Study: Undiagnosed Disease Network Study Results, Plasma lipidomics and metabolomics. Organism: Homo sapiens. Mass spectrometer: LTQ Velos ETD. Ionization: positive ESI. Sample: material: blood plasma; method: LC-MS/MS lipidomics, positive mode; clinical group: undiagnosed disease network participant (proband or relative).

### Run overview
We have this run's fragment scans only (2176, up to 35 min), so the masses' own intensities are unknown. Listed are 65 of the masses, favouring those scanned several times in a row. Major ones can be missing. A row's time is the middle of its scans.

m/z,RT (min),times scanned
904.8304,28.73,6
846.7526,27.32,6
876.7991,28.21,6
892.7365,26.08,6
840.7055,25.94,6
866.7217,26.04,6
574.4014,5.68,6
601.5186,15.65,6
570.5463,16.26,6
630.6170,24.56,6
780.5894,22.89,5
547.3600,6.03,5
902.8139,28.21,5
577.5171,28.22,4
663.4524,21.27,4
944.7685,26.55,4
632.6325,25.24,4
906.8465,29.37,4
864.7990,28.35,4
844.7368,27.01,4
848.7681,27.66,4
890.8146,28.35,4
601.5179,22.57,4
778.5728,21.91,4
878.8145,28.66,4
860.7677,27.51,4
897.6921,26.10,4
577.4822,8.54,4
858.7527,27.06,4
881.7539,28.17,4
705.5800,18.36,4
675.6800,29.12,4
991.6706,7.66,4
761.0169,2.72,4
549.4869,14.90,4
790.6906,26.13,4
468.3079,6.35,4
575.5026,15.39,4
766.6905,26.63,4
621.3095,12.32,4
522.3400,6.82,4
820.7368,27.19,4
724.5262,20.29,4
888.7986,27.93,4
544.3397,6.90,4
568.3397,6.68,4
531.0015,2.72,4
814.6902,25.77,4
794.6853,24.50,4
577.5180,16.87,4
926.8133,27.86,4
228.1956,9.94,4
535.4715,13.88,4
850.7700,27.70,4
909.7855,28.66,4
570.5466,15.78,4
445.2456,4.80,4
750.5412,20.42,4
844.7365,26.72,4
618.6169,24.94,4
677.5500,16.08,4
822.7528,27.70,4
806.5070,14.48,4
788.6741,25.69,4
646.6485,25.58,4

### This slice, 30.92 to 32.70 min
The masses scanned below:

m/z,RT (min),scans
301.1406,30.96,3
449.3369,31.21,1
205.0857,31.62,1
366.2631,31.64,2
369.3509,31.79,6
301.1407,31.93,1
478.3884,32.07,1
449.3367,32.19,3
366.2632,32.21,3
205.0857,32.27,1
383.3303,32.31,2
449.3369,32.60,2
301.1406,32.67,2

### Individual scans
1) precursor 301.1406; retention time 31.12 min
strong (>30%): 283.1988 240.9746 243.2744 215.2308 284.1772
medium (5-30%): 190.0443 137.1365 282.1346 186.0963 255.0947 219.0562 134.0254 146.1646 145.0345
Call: Best ion formula, uncertain: C16H22NaO4+. This scan alone may not settle the call.

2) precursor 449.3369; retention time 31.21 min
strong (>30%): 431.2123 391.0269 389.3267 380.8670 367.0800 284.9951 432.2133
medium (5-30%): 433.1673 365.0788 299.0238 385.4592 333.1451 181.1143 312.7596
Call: Best ion formula, uncertain: C26H45N2O4+. This scan alone may not settle the call. Some main peaks are unassigned, so the spectrum may be mixed.

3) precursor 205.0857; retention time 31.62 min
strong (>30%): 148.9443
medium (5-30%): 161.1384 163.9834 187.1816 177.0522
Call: Best ion formula, uncertain: C12H13O3+. This scan alone may not settle the call. Some main peaks are unassigned, so the spectrum may be mixed.

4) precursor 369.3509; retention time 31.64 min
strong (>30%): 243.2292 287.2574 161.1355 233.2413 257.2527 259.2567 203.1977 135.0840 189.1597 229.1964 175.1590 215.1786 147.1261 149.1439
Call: The ion is C27H45+. This scan alone may not settle the call. Some main peaks are unassigned, so the spectrum may be mixed.

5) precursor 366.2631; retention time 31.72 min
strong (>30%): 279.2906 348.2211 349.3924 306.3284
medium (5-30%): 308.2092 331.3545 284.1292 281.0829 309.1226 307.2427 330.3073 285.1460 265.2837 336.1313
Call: Best ion formula, uncertain: C21H36NO4+. Some main peaks are unassigned, so the spectrum may be mixed.

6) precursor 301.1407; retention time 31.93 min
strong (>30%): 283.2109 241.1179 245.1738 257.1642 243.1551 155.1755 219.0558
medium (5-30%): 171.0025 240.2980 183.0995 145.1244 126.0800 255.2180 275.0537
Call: Best ion formula, uncertain: C16H22NaO4+. This scan alone may not settle the call.

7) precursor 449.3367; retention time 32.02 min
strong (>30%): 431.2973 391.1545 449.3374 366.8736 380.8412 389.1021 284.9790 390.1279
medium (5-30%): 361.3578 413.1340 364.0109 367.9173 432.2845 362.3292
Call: Best ion formula, uncertain: C26H45N2O4+. This scan alone may not settle the call. Some main peaks are unassigned, so the spectrum may be mixed.

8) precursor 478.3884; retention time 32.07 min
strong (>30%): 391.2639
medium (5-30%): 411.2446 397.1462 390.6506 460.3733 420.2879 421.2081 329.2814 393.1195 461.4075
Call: Best ion formula, uncertain: C29H52NO4+. This scan alone may not settle the call. Some main peaks are unassigned, so the spectrum may be mixed.

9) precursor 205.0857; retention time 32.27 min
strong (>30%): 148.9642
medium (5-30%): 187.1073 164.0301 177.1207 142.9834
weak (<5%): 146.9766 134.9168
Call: Best ion formula, uncertain: C12H13O3+. This scan alone may not settle the call. Some main peaks are unassigned, so the spectrum may be mixed.

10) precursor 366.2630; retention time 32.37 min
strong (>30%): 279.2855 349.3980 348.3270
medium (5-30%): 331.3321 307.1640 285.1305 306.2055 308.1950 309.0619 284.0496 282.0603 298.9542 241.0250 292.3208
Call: Best ion formula, uncertain: C21H36NO4+. This scan alone may not settle the call. Some main peaks are unassigned, so the spectrum may be mixed.

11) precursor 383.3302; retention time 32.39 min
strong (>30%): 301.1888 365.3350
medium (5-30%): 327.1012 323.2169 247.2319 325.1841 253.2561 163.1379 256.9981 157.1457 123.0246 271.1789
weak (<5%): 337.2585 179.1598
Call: Best ion formula, uncertain: C27H43O+. This scan alone may not settle the call. Some main peaks are unassigned, so the spectrum may be mixed.

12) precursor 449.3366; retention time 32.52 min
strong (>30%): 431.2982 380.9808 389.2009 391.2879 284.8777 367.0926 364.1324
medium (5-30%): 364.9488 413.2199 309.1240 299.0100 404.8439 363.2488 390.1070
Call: Best ion formula, uncertain: C26H45N2O4+. This scan alone may not settle the call. Some main peaks are unassigned, so the spectrum may be mixed.

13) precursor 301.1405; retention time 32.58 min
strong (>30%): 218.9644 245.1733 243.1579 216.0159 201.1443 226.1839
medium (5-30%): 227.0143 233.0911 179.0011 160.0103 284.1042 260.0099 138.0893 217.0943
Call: Best ion formula, uncertain: C16H22NaO4+. This scan alone may not settle the call.

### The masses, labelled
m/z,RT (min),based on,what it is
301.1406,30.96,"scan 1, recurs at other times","tentatively C16H22NaO4+ (perhaps background, or a peak's tail)"
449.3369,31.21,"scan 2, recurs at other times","tentatively C26H45N2O4+ (the spectrum may be mixed) (perhaps background, or a peak's tail)"
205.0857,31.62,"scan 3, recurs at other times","tentatively C12H13O3+ (the spectrum may be mixed) (perhaps background, or a peak's tail)"
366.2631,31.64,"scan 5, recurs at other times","tentatively C21H36NO4+ (the spectrum may be mixed) (perhaps background, or a peak's tail)"
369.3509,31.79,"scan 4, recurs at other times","probably C27H45+ (the spectrum may be mixed) (perhaps background, or a peak's tail)"
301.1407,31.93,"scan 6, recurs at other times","tentatively C16H22NaO4+ (perhaps background, or a peak's tail)"
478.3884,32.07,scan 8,tentatively C29H52NO4+ (the spectrum may be mixed)
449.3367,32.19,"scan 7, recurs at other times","tentatively C26H45N2O4+ (the spectrum may be mixed) (perhaps background, or a peak's tail)"
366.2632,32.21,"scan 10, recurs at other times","tentatively C21H36NO4+ (the spectrum may be mixed) (perhaps background, or a peak's tail)"
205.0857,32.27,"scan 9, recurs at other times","tentatively C12H13O3+ (the spectrum may be mixed) (perhaps background, or a peak's tail)"
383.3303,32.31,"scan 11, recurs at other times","tentatively C27H43O+ (the spectrum may be mixed) (perhaps background, or a peak's tail)"
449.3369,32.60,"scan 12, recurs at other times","tentatively C26H45N2O4+ (the spectrum may be mixed) (perhaps background, or a peak's tail)"
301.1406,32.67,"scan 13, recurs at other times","tentatively C16H22NaO4+ (perhaps background, or a peak's tail)"